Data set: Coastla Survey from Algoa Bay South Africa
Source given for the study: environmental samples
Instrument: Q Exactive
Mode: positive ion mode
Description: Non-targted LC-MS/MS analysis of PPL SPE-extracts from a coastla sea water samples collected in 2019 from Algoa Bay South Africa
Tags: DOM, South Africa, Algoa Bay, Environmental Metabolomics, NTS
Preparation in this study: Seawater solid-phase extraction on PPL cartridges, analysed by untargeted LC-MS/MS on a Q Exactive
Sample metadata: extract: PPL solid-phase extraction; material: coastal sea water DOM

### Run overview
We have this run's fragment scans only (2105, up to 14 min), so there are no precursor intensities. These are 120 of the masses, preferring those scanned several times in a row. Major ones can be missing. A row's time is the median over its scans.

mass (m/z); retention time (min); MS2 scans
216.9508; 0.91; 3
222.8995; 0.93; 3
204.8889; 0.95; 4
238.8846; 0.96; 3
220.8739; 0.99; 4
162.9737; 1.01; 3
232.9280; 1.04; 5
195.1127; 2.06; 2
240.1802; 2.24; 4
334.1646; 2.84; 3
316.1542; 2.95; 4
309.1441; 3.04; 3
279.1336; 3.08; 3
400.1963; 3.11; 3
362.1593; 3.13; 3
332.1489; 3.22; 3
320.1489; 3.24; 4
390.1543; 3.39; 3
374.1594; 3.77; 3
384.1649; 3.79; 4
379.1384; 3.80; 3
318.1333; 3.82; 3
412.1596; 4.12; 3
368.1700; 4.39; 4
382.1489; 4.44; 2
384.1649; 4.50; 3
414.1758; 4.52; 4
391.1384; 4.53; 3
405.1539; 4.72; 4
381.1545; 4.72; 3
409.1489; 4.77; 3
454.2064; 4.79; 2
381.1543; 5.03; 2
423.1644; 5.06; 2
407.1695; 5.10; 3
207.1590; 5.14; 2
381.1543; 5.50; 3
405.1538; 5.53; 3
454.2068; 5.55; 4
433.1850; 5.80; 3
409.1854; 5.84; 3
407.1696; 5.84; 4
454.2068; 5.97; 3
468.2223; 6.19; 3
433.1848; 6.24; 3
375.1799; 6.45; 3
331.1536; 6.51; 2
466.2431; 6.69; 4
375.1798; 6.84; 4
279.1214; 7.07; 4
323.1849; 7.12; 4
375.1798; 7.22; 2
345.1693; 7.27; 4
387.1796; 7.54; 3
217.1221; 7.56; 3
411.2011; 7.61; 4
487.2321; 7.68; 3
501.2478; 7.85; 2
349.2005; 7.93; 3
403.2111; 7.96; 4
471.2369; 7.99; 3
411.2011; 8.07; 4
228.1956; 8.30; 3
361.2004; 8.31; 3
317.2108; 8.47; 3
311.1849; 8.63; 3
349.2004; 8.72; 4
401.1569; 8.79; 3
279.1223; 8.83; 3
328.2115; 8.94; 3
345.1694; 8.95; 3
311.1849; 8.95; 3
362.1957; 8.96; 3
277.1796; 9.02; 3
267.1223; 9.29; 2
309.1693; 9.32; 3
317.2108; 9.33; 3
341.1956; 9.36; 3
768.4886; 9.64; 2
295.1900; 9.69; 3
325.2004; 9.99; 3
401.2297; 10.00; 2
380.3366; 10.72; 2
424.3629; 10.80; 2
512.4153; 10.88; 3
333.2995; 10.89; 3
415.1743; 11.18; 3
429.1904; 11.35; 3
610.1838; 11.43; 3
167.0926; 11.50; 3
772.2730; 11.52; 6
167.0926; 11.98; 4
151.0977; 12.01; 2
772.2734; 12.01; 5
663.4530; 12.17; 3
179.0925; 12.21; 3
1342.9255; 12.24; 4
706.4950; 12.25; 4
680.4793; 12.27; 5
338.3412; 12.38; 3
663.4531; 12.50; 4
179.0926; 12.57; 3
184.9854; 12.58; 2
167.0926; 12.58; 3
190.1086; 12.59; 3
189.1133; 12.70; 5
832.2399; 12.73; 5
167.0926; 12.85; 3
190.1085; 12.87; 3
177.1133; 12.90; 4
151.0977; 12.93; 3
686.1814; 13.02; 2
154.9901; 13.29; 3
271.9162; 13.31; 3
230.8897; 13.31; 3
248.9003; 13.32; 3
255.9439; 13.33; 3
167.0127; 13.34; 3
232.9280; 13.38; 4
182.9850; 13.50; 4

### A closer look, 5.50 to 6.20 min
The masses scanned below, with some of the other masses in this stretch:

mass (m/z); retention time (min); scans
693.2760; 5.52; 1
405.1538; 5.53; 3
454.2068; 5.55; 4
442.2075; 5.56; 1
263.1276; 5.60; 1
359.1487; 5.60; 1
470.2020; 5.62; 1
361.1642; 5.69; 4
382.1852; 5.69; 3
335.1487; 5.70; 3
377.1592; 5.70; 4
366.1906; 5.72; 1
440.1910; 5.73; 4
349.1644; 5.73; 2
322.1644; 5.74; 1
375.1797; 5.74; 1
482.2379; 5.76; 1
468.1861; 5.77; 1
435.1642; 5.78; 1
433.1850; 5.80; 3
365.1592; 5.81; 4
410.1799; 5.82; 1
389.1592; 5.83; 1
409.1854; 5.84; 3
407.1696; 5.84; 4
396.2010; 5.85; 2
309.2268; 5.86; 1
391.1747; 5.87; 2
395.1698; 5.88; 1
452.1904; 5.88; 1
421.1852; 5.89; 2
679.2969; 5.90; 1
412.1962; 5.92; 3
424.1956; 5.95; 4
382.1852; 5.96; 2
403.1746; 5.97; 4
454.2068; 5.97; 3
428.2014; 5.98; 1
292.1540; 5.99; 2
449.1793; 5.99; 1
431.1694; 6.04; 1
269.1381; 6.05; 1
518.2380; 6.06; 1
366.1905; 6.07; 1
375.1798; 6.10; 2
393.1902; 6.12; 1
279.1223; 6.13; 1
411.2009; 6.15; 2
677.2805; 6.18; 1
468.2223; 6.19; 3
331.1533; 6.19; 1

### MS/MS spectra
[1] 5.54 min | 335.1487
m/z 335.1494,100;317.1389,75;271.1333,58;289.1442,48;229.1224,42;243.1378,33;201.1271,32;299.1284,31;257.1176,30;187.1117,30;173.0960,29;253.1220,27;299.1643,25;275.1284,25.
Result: Composition C18H23O6+; not identified further.
Assigned peaks:
  m/z 173.0960 C12H13O+ (loss of C6H10O5)
  m/z 187.1117 C13H15O+ (loss of C5H8O5)
  m/z 201.1271 C14H17O+ (loss of C4H6O5)
  m/z 229.1224 C15H17O2+ (loss of C3H6O4)
  m/z 243.1378 C16H19O2+ (loss of C2H4O4)
  m/z 253.1220 C17H17O2+
  m/z 257.1176 C16H17O3+ (loss of C2H6O3)
  m/z 271.1333 C17H19O3+ (loss of CH2O2 + H2O)
  m/z 275.1284 C16H19O4+ (loss of C2H4O2)
  m/z 289.1442 C17H21O4+ (loss of CH2O2)
  m/z 299.1284 C18H19O4+ (loss of 2 H2O)
  m/z 317.1389 C18H21O5+ (loss of H2O)
  m/z 335.1494 precursor

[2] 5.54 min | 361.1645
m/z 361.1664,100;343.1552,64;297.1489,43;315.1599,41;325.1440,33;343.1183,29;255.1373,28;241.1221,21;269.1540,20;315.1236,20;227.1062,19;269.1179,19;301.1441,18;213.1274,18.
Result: Composition C20H25O6+; not identified further.
Assigned peaks:
  m/z 213.1274 C15H17O+ (loss of C5H8O5)
  m/z 227.1062 C15H15O2+ (loss of C5H10O4)
  m/z 241.1221 C16H17O2+ (loss of C4H8O4)
  m/z 269.1179 C17H17O3+ (loss of C3H8O3)
  m/z 269.1540 C18H21O2+ (loss of C2H4O4)
  m/z 297.1489 C19H21O3+ (loss of CH2O2 + H2O)
  m/z 301.1441 C18H21O4+ (loss of C2H4O2)
  m/z 315.1236 C18H19O5+ (loss of C2H6O)
  m/z 315.1599 C19H23O4+ (loss of CH2O2)
  m/z 325.1440 C20H21O4+ (loss of 2 H2O)
  m/z 343.1552 C20H23O5+ (loss of H2O)
  m/z 361.1664 precursor

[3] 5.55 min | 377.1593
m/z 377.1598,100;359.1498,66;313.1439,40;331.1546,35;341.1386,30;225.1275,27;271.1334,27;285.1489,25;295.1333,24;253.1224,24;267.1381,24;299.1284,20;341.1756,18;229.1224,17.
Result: Composition C20H25O7+; not identified further.
Assigned peaks:
  m/z 225.1275 C16H17O+ (loss of C4H8O6)
  m/z 229.1224 C15H17O2+ (loss of C5H8O5)
  m/z 253.1224 C17H17O2+ (loss of C3H8O5)
  m/z 267.1381 C18H19O2+ (loss of C2H6O5)
  m/z 271.1334 C17H19O3+ (loss of C3H6O4)
  m/z 285.1489 C18H21O3+ (loss of C2H4O4)
  m/z 295.1333 C19H19O3+
  m/z 299.1284 C18H19O4+ (loss of C2H6O3)
  m/z 313.1439 C19H21O4+ (loss of CH2O2 + H2O)
  m/z 331.1546 C19H23O5+ (loss of CH2O2)
  m/z 341.1386 C20H21O5+ (loss of 2 H2O)
  m/z 359.1498 C20H23O6+ (loss of H2O)
  m/z 377.1598 precursor

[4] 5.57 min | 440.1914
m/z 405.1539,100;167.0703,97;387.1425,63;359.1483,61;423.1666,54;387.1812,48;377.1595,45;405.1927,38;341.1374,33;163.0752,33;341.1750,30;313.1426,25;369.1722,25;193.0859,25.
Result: C21H30NO9+; most likely C21H26O9 as [M+NH4]+. No structure assigned.
Assigned peaks:
  m/z 163.0752 C10H11O2+
  m/z 167.0703 C9H11O3+
  m/z 193.0859 C11H13O3+
  m/z 377.1595 C20H25O7+ (loss of CH5NO2)
  m/z 405.1539 C21H25O8+ (loss of H2O + NH3)
  m/z 423.1666 C21H27O9+ (loss of NH3)

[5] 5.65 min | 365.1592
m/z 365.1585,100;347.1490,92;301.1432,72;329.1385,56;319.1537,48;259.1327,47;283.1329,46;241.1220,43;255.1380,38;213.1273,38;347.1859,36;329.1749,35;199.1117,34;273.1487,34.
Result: Composition C19H25O7+; not identified further.
Assigned peaks:
  m/z 199.1117 C14H15O+ (loss of C5H10O6)
  m/z 213.1273 C15H17O+ (loss of C4H8O6)
  m/z 241.1220 C16H17O2+ (loss of C3H8O5)
  m/z 255.1380 C17H19O2+ (loss of C2H6O5)
  m/z 259.1327 C16H19O3+ (loss of C3H6O4)
  m/z 273.1487 C17H21O3+ (loss of C2H4O4)
  m/z 283.1329 C18H19O3+
  m/z 301.1432 C18H21O4+ (loss of CH2O2 + H2O)
  m/z 319.1537 C18H23O5+ (loss of CH2O2)
  m/z 329.1385 C19H21O5+ (loss of 2 H2O)
  m/z 347.1490 C19H23O6+ (loss of H2O)
  m/z 365.1585 precursor

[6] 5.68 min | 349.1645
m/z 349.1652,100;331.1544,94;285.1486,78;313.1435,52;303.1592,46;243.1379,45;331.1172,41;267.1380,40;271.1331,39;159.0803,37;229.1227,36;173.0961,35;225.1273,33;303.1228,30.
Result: Composition C19H25O6+; not identified further.
Assigned peaks:
  m/z 159.0803 C11H11O+ (loss of C8H14O5)
  m/z 173.0961 C12H13O+ (loss of C7H12O5)
  m/z 225.1273 C16H17O+ (loss of C3H8O5)
  m/z 229.1227 C15H17O2+ (loss of C4H8O4)
  m/z 243.1379 C16H19O2+ (loss of C3H6O4)
  m/z 267.1380 C18H19O2+
  m/z 271.1331 C17H19O3+ (loss of C2H6O3)
  m/z 285.1486 C18H21O3+ (loss of CH2O2 + H2O)
  m/z 303.1228 C17H19O5+ (loss of C2H6O)
  m/z 303.1592 C18H23O4+ (loss of CH2O2)
  m/z 313.1435 C19H21O4+ (loss of 2 H2O)
  m/z 331.1544 C19H23O5+ (loss of H2O)
  m/z 349.1652 precursor

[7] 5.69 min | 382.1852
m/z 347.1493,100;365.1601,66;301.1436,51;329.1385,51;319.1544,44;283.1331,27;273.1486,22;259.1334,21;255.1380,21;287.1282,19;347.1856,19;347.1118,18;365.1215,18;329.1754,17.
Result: C19H28NO7+; most likely C19H24O7 as [M+NH4]+. No structure assigned.
Assigned peaks:
  m/z 255.1380 C17H19O2+
  m/z 259.1334 C16H19O3+ (loss of C3H9NO4)
  m/z 273.1486 C17H21O3+ (loss of C2H7NO4)
  m/z 283.1331 C18H19O3+
  m/z 287.1282 C17H19O4+
  m/z 301.1436 C18H21O4+
  m/z 319.1544 C18H23O5+ (loss of CH5NO2)
  m/z 329.1385 C19H21O5+ (loss of 2 H2O + NH3)
  m/z 347.1493 C19H23O6+ (loss of H2O + NH3)
  m/z 365.1601 C19H25O7+ (loss of NH3)

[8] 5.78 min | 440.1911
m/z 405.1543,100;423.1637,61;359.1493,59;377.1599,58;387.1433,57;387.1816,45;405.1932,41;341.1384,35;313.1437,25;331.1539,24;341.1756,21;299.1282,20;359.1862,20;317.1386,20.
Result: C21H30NO9+; most likely C21H26O9 as [M+NH4]+. No structure assigned.
Assigned peaks:
  m/z 299.1282 C18H19O4+
  m/z 313.1437 C19H21O4+
  m/z 317.1386 C18H21O5+ (loss of C3H9NO4)
  m/z 331.1539 C19H23O5+ (loss of C2H7NO4)
  m/z 341.1384 C20H21O5+
  m/z 359.1493 C20H23O6+
  m/z 377.1599 C20H25O7+ (loss of CH5NO2)
  m/z 387.1433 C21H23O7+ (loss of 2 H2O + NH3)
  m/z 405.1543 C21H25O8+ (loss of H2O + NH3)

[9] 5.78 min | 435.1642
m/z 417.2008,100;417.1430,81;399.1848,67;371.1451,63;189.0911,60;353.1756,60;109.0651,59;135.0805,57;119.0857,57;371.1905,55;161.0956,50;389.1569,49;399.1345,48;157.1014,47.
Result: Tentative composition C22H27O9+. A better scan would help confirm this.
Assigned peaks:
  m/z 109.0651 C7H9O+
  m/z 119.0857 C9H11+
  m/z 157.1014 C12H13+
  m/z 161.0956 C11H13O+
  m/z 189.0911 C12H13O2+

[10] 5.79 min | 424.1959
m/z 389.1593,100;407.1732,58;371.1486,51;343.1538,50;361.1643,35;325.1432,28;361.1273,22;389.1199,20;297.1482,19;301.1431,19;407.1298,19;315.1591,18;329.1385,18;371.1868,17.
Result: C21H30NO8+; most likely C21H26O8 as [M+NH4]+. No structure assigned.
Assigned peaks:
  m/z 297.1482 C19H21O3+
  m/z 301.1431 C18H21O4+ (loss of C3H9NO4)
  m/z 315.1591 C19H23O4+ (loss of C2H7NO4)
  m/z 325.1432 C20H21O4+
  m/z 329.1385 C19H21O5+
  m/z 343.1538 C20H23O5+
  m/z 361.1643 C20H25O6+ (loss of CH5NO2)
  m/z 371.1486 C21H23O6+ (loss of 2 H2O + NH3)
  m/z 389.1593 C21H25O7+ (loss of H2O + NH3)

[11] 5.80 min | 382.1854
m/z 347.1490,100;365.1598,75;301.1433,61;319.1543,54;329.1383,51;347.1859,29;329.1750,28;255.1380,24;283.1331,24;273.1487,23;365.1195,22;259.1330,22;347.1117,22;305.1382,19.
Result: C19H28NO7+; most likely C19H24O7 as [M+NH4]+. No structure assigned.
Assigned peaks:
  m/z 255.1380 C17H19O2+
  m/z 259.1330 C16H19O3+ (loss of C3H9NO4)
  m/z 273.1487 C17H21O3+ (loss of C2H7NO4)
  m/z 283.1331 C18H19O3+
  m/z 301.1433 C18H21O4+
  m/z 305.1382 C17H21O5+ (loss of C2H7NO2)
  m/z 319.1543 C18H23O5+ (loss of CH5NO2)
  m/z 329.1383 C19H21O5+ (loss of 2 H2O + NH3)
  m/z 347.1490 C19H23O6+ (loss of H2O + NH3)
  m/z 365.1598 C19H25O7+ (loss of NH3)

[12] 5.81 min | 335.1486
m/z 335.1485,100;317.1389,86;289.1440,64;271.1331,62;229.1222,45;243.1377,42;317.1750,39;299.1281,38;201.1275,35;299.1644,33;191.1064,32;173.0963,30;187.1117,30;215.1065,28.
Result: C18H23O6+; most likely C18H22O6 as [M+H]+. No structure assigned.
Assigned peaks:
  m/z 173.0963 C12H13O+ (loss of C6H10O5)
  m/z 187.1117 C13H15O+ (loss of C5H8O5)
  m/z 191.1064 C12H15O2+ (loss of C6H8O4)
  m/z 201.1275 C14H17O+ (loss of C4H6O5)
  m/z 215.1065 C14H15O2+ (loss of C4H8O4)
  m/z 229.1222 C15H17O2+ (loss of C3H6O4)
  m/z 243.1377 C16H19O2+ (loss of C2H4O4)
  m/z 271.1331 C17H19O3+ (loss of CH2O2 + H2O)
  m/z 289.1440 C17H21O4+ (loss of CH2O2)
  m/z 299.1281 C18H19O4+ (loss of 2 H2O)
  m/z 317.1389 C18H21O5+ (loss of H2O)
  m/z 335.1485 precursor

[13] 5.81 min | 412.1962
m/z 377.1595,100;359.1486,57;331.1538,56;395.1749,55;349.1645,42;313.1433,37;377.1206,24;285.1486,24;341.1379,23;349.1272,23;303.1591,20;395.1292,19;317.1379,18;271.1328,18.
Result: C20H30NO8+; most likely C20H26O8 as [M+NH4]+. No structure assigned.
Assigned peaks:
  m/z 271.1328 C17H19O3+
  m/z 285.1486 C18H21O3+
  m/z 303.1591 C18H23O4+ (loss of C2H7NO4)
  m/z 313.1433 C19H21O4+
  m/z 317.1379 C18H21O5+
  m/z 331.1538 C19H23O5+
  m/z 341.1379 C20H21O5+
  m/z 349.1645 C19H25O6+ (loss of CH5NO2)
  m/z 359.1486 C20H23O6+ (loss of 2 H2O + NH3)
  m/z 377.1595 C20H25O7+ (loss of H2O + NH3)

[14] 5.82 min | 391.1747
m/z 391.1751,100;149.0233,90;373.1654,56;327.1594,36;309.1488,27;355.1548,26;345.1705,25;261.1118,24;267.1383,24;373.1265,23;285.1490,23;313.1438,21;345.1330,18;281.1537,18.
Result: Composition C21H27O7+; not identified further.
Assigned peaks:
  m/z 149.0233 C8H5O3+
  m/z 261.1118 C15H17O4+ (loss of C6H10O3)
  m/z 267.1383 C18H19O2+ (loss of C3H8O5)
  m/z 281.1537 C19H21O2+ (loss of C2H6O5)
  m/z 285.1490 C18H21O3+ (loss of C3H6O4)
  m/z 309.1488 C20H21O3+
  m/z 313.1438 C19H21O4+ (loss of C2H6O3)
  m/z 327.1594 C20H23O4+ (loss of CH2O2 + H2O)
  m/z 345.1330 C19H21O6+ (loss of C2H6O)
  m/z 345.1705 C20H25O5+ (loss of CH2O2)
  m/z 355.1548 C21H23O5+ (loss of 2 H2O)
  m/z 373.1654 C21H25O6+ (loss of H2O)
  m/z 391.1751 precursor

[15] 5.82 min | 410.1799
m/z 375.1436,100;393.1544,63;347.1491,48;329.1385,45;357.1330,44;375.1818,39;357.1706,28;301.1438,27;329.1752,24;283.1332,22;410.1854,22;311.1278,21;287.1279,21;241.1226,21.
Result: C20H28NO8+; most likely C20H24O8 as [M+NH4]+. No structure assigned.
Assigned peaks:
  m/z 241.1226 C16H17O2+ (loss of C4H11NO6)
  m/z 283.1332 C18H19O3+
  m/z 287.1279 C17H19O4+ (loss of C3H9NO4)
  m/z 301.1438 C18H21O4+ (loss of C2H7NO4)
  m/z 311.1278 C19H19O4+
  m/z 329.1385 C19H21O5+
  m/z 347.1491 C19H23O6+ (loss of CH5NO2)
  m/z 357.1330 C20H21O6+ (loss of 2 H2O + NH3)
  m/z 375.1436 C20H23O7+ (loss of H2O + NH3)
  m/z 393.1544 C20H25O8+ (loss of NH3)
  m/z 410.1854 precursor

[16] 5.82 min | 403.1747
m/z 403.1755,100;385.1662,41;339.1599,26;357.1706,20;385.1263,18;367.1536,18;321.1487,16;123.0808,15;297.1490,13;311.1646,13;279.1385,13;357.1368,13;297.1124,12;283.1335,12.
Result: Composition C22H27O7+; not identified further.
Assigned peaks:
  m/z 123.0808 C8H11O+
  m/z 279.1385 C19H19O2+ (loss of C3H8O5)
  m/z 283.1335 C18H19O3+ (loss of C4H8O4)
  m/z 297.1124 C18H17O4+ (loss of C4H10O3)
  m/z 297.1490 C19H21O3+ (loss of C3H6O4)
  m/z 311.1646 C20H23O3+ (loss of C2H4O4)
  m/z 321.1487 C21H21O3+
  m/z 339.1599 C21H23O4+ (loss of CH2O2 + H2O)
  m/z 357.1706 C21H25O5+ (loss of CH2O2)
  m/z 367.1536 C22H23O5+ (loss of 2 H2O)
  m/z 385.1662 C22H25O6+ (loss of H2O)
  m/z 403.1755 precursor

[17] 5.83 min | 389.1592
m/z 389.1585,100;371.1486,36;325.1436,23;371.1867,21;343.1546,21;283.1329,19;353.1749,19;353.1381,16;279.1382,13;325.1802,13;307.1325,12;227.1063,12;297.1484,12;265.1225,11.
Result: Composition C21H25O7+; not identified further.
Assigned peaks:
  m/z 227.1063 C15H15O2+ (loss of C6H10O5)
  m/z 265.1225 C18H17O2+ (loss of C3H8O5)
  m/z 279.1382 C19H19O2+ (loss of C2H6O5)
  m/z 283.1329 C18H19O3+ (loss of C3H6O4)
  m/z 297.1484 C19H21O3+ (loss of C2H4O4)
  m/z 307.1325 C20H19O3+
  m/z 325.1436 C20H21O4+ (loss of CH2O2 + H2O)
  m/z 343.1546 C20H23O5+ (loss of CH2O2)
  m/z 353.1381 C21H21O5+ (loss of 2 H2O)
  m/z 371.1486 C21H23O6+ (loss of H2O)
  m/z 389.1585 precursor

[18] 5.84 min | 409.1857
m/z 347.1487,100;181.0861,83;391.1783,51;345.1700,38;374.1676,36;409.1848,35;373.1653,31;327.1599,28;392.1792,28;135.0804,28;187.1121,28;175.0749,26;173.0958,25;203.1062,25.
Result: C21H29O8+; most likely C21H28O8 as [M+H]+. No structure assigned.
Assigned peaks:
  m/z 173.0958 C12H13O+
  m/z 175.0749 C11H11O2+
  m/z 181.0861 C10H13O3+
  m/z 187.1121 C13H15O+
  m/z 203.1062 C13H15O2+
  m/z 327.1599 C20H23O4+
  m/z 345.1700 C20H25O5+ (loss of CH2O2 + H2O)
  m/z 347.1487 C19H23O6+ (loss of C2H6O2)
  m/z 373.1653 C21H25O6+ (loss of 2 H2O)
  m/z 409.1848 precursor

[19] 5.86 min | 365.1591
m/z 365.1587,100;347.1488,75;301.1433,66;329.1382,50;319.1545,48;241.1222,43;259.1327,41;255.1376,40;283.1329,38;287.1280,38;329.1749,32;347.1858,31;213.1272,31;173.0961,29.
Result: Composition C19H25O7+; not identified further.
Assigned peaks:
  m/z 173.0961 C12H13O+ (loss of C7H12O6)
  m/z 213.1272 C15H17O+ (loss of C4H8O6)
  m/z 241.1222 C16H17O2+ (loss of C3H8O5)
  m/z 255.1376 C17H19O2+ (loss of C2H6O5)
  m/z 259.1327 C16H19O3+ (loss of C3H6O4)
  m/z 283.1329 C18H19O3+
  m/z 287.1280 C17H19O4+ (loss of C2H6O3)
  m/z 301.1433 C18H21O4+ (loss of CH2O2 + H2O)
  m/z 319.1545 C18H23O5+ (loss of CH2O2)
  m/z 329.1382 C19H21O5+ (loss of 2 H2O)
  m/z 347.1488 C19H23O6+ (loss of H2O)
  m/z 365.1587 precursor

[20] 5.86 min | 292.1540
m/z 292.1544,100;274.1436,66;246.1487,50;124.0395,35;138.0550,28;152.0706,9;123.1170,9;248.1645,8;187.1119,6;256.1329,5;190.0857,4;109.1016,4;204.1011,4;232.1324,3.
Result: C16H22NO4+; most likely C16H21NO4 as [M+H]+. No structure assigned.
Assigned peaks:
  m/z 109.1016 C8H13+ (loss of C8H9NO4)
  m/z 123.1170 C9H15+ (loss of C7H7NO4)
  m/z 124.0395 C6H6NO2+ (loss of C10H16O2)
  m/z 138.0550 C7H8NO2+ (loss of C9H14O2)
  m/z 152.0706 C8H10NO2+ (loss of C8H12O2)
  m/z 187.1119 C13H15O+ (loss of C3H7NO3)
  m/z 190.0857 C11H12NO2+ (loss of C5H10O2)
  m/z 246.1487 C15H20NO2+ (loss of CH2O2)
  m/z 248.1645 C15H22NO2+ (loss of CO2)
  m/z 256.1329 C16H18NO2+ (loss of 2 H2O)
  m/z 274.1436 C16H20NO3+ (loss of H2O)
  m/z 292.1544 precursor

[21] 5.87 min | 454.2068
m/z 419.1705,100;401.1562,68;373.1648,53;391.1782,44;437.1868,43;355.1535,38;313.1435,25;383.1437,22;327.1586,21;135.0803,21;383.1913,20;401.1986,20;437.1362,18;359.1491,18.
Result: C22H32NO9+; most likely C22H28O9 as [M+NH4]+. No structure assigned.
Assigned peaks:
  m/z 313.1435 C19H21O4+
  m/z 327.1586 C20H23O4+
  m/z 355.1535 C21H23O5+
  m/z 359.1491 C20H23O6+
  m/z 373.1648 C21H25O6+
  m/z 419.1705 C22H27O8+ (loss of H2O + NH3)

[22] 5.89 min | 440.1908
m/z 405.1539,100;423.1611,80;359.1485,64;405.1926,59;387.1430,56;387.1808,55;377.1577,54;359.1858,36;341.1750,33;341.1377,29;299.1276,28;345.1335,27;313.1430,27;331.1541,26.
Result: C21H30NO9+; most likely C21H26O9 as [M+NH4]+. No structure assigned.
Assigned peaks:
  m/z 299.1276 C18H19O4+
  m/z 313.1430 C19H21O4+
  m/z 331.1541 C19H23O5+ (loss of C2H7NO4)
  m/z 345.1335 C19H21O6+
  m/z 359.1485 C20H23O6+
  m/z 405.1539 C21H25O8+ (loss of H2O + NH3)

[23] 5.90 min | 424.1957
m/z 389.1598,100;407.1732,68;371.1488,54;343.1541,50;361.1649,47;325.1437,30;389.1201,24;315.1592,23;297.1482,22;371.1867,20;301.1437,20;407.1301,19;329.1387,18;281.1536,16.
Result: C21H30NO8+; most likely C21H26O8 as [M+NH4]+. No structure assigned.
Assigned peaks:
  m/z 281.1536 C19H21O2+
  m/z 297.1482 C19H21O3+
  m/z 301.1437 C18H21O4+ (loss of C3H9NO4)
  m/z 315.1592 C19H23O4+ (loss of C2H7NO4)
  m/z 325.1437 C20H21O4+
  m/z 329.1387 C19H21O5+
  m/z 343.1541 C20H23O5+
  m/z 361.1649 C20H25O6+ (loss of CH5NO2)
  m/z 371.1488 C21H23O6+ (loss of 2 H2O + NH3)
  m/z 389.1598 C21H25O7+ (loss of H2O + NH3)

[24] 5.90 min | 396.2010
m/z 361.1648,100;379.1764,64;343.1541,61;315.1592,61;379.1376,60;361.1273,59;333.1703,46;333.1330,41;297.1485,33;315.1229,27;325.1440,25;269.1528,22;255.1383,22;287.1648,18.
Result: C20H30NO7+; most likely C20H26O7 as [M+NH4]+. No structure assigned.
Assigned peaks:
  m/z 255.1383 C17H19O2+
  m/z 287.1648 C18H23O3+ (loss of C2H7NO4)
  m/z 297.1485 C19H21O3+
  m/z 315.1229 C18H19O5+
  m/z 315.1592 C19H23O4+
  m/z 325.1440 C20H21O4+
  m/z 333.1330 C18H21O6+
  m/z 333.1703 C19H25O5+ (loss of CH5NO2)
  m/z 343.1541 C20H23O5+ (loss of 2 H2O + NH3)
  m/z 361.1648 C20H25O6+ (loss of H2O + NH3)
  m/z 379.1764 C20H27O7+ (loss of NH3)

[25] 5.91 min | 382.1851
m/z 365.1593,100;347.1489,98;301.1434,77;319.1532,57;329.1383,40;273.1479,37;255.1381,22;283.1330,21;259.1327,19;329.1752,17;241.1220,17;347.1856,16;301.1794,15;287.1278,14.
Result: C19H28NO7+; most likely C19H24O7 as [M+NH4]+. No structure assigned.
Assigned peaks:
  m/z 241.1220 C16H17O2+
  m/z 255.1381 C17H19O2+
  m/z 259.1327 C16H19O3+ (loss of C3H9NO4)
  m/z 283.1330 C18H19O3+
  m/z 287.1278 C17H19O4+
  m/z 301.1434 C18H21O4+
  m/z 329.1383 C19H21O5+ (loss of 2 H2O + NH3)
  m/z 347.1489 C19H23O6+ (loss of H2O + NH3)
  m/z 365.1593 C19H25O7+ (loss of NH3)

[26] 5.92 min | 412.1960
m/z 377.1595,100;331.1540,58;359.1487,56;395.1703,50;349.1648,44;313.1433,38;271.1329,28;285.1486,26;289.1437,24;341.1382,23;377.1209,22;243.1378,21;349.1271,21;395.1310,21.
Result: C20H30NO8+; most likely C20H26O8 as [M+NH4]+. No structure assigned.
Assigned peaks:
  m/z 243.1378 C16H19O2+ (loss of C4H11NO6)
  m/z 271.1329 C17H19O3+
  m/z 285.1486 C18H21O3+
  m/z 289.1437 C17H21O4+ (loss of C3H9NO4)
  m/z 313.1433 C19H21O4+
  m/z 331.1540 C19H23O5+
  m/z 341.1382 C20H21O5+
  m/z 349.1648 C19H25O6+ (loss of CH5NO2)
  m/z 359.1487 C20H23O6+ (loss of 2 H2O + NH3)
  m/z 377.1595 C20H25O7+ (loss of H2O + NH3)
  m/z 395.1703 C20H27O8+ (loss of NH3)

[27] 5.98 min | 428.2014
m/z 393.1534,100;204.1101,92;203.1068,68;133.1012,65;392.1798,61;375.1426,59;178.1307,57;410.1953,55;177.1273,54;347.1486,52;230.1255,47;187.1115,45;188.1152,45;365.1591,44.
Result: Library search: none. No formula scored well. Low-mass fragments fit 133.1012 C10H13+.

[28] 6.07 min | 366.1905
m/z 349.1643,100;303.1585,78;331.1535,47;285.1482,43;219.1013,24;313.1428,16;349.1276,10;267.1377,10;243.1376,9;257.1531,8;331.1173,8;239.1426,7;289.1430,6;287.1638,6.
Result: C19H28NO6+; most likely C19H24O6 as [M+NH4]+. No structure assigned.
Assigned peaks:
  m/z 219.1013 C13H15O3+ (loss of C6H13NO3)
  m/z 239.1426 C17H19O+
  m/z 243.1376 C16H19O2+ (loss of C3H9NO4)
  m/z 257.1531 C17H21O2+ (loss of C2H7NO4)
  m/z 267.1377 C18H19O2+
  m/z 285.1482 C18H21O3+
  m/z 287.1638 C18H23O3+ (loss of CH5NO3)
  m/z 289.1430 C17H21O4+ (loss of C2H7NO2)
  m/z 331.1535 C19H23O5+ (loss of H2O + NH3)
  m/z 349.1643 C19H25O6+ (loss of NH3)

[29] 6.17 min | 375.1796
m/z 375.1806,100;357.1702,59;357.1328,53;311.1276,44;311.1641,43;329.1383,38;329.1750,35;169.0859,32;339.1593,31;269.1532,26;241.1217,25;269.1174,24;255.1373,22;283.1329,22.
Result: Composition C21H27O6+; not identified further.
Assigned peaks:
  m/z 169.0859 C9H13O3+
  m/z 241.1217 C16H17O2+ (loss of C5H10O4)
  m/z 269.1174 C17H17O3+ (loss of C4H10O3)
  m/z 269.1532 C18H21O2+ (loss of C3H6O4)
  m/z 283.1329 C18H19O3+ (loss of C3H8O3)
  m/z 311.1276 C19H19O4+
  m/z 311.1641 C20H23O3+ (loss of CH2O2 + H2O)
  m/z 329.1383 C19H21O5+ (loss of C2H6O)
  m/z 329.1750 C20H25O4+ (loss of CH2O2)
  m/z 339.1593 C21H23O4+ (loss of 2 H2O)
  m/z 357.1702 C21H25O5+ (loss of H2O)
  m/z 375.1806 precursor

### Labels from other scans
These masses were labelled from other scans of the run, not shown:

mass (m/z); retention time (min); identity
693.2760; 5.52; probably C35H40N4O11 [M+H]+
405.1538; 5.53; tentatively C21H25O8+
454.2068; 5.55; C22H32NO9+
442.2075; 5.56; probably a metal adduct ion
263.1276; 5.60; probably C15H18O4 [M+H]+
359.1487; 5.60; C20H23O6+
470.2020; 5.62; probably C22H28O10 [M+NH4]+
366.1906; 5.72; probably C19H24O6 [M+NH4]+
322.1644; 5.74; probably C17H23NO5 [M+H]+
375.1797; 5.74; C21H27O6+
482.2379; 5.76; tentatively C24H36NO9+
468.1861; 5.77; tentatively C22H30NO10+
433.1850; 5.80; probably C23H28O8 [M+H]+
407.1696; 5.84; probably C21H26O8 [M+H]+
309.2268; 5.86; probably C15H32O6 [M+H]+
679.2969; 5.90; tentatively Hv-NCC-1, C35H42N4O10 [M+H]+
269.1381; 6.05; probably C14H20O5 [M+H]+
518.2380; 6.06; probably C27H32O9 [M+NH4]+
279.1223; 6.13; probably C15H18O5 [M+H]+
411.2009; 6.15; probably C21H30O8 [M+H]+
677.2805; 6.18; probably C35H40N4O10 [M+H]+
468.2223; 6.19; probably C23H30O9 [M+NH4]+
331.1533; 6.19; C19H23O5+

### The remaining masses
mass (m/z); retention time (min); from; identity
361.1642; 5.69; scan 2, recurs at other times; C20H25O6+ (perhaps background, or a peak's tail)
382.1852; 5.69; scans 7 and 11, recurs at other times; probably C19H24O7 [M+NH4]+ (perhaps background, or a peak's tail)
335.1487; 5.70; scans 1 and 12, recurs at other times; probably C18H22O6 [M+H]+ (perhaps background, or a peak's tail)
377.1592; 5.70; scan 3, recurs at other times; C20H25O7+ (perhaps background, or a peak's tail)
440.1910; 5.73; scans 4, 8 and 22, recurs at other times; probably C21H26O9 [M+NH4]+ (perhaps background, or a peak's tail)
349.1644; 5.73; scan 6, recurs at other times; C19H25O6+ (perhaps background, or a peak's tail)
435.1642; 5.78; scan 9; tentatively C22H27O9+
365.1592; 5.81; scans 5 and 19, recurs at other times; C19H25O7+ (perhaps background, or a peak's tail)
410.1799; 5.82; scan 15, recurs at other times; probably C20H24O8 [M+NH4]+ (perhaps background, or a peak's tail)
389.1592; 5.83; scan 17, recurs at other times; C21H25O7+ (perhaps background, or a peak's tail)
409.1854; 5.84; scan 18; probably C21H28O8 [M+H]+
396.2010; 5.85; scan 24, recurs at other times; probably C20H26O7 [M+NH4]+ (perhaps background, or a peak's tail)
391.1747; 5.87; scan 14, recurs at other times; C21H27O7+ (perhaps background, or a peak's tail)
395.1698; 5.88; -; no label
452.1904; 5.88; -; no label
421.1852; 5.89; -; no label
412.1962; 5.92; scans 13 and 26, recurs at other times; probably C20H26O8 [M+NH4]+ (perhaps background, or a peak's tail)
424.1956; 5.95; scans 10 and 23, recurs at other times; probably C21H26O8 [M+NH4]+ (perhaps background, or a peak's tail)
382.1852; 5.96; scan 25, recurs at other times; probably C19H24O7 [M+NH4]+ (perhaps background, or a peak's tail)
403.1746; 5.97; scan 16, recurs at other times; C22H27O7+ (perhaps background, or a peak's tail)
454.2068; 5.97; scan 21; probably C22H28O9 [M+NH4]+
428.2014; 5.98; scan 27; no label
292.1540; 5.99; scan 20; probably C16H21NO4 [M+H]+
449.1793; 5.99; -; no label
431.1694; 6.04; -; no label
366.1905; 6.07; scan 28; probably C19H24O6 [M+NH4]+
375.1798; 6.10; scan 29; C21H27O6+
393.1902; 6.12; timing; probably [M+H-H2O]+ of the molecule that gives 411.2009 (C21H30O8)

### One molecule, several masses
- At 6.15 min, 2 masses probably come from one molecule, C21H30O8: 411.2009 [M+H]+ and 393.1902 [M+H-H2O]+.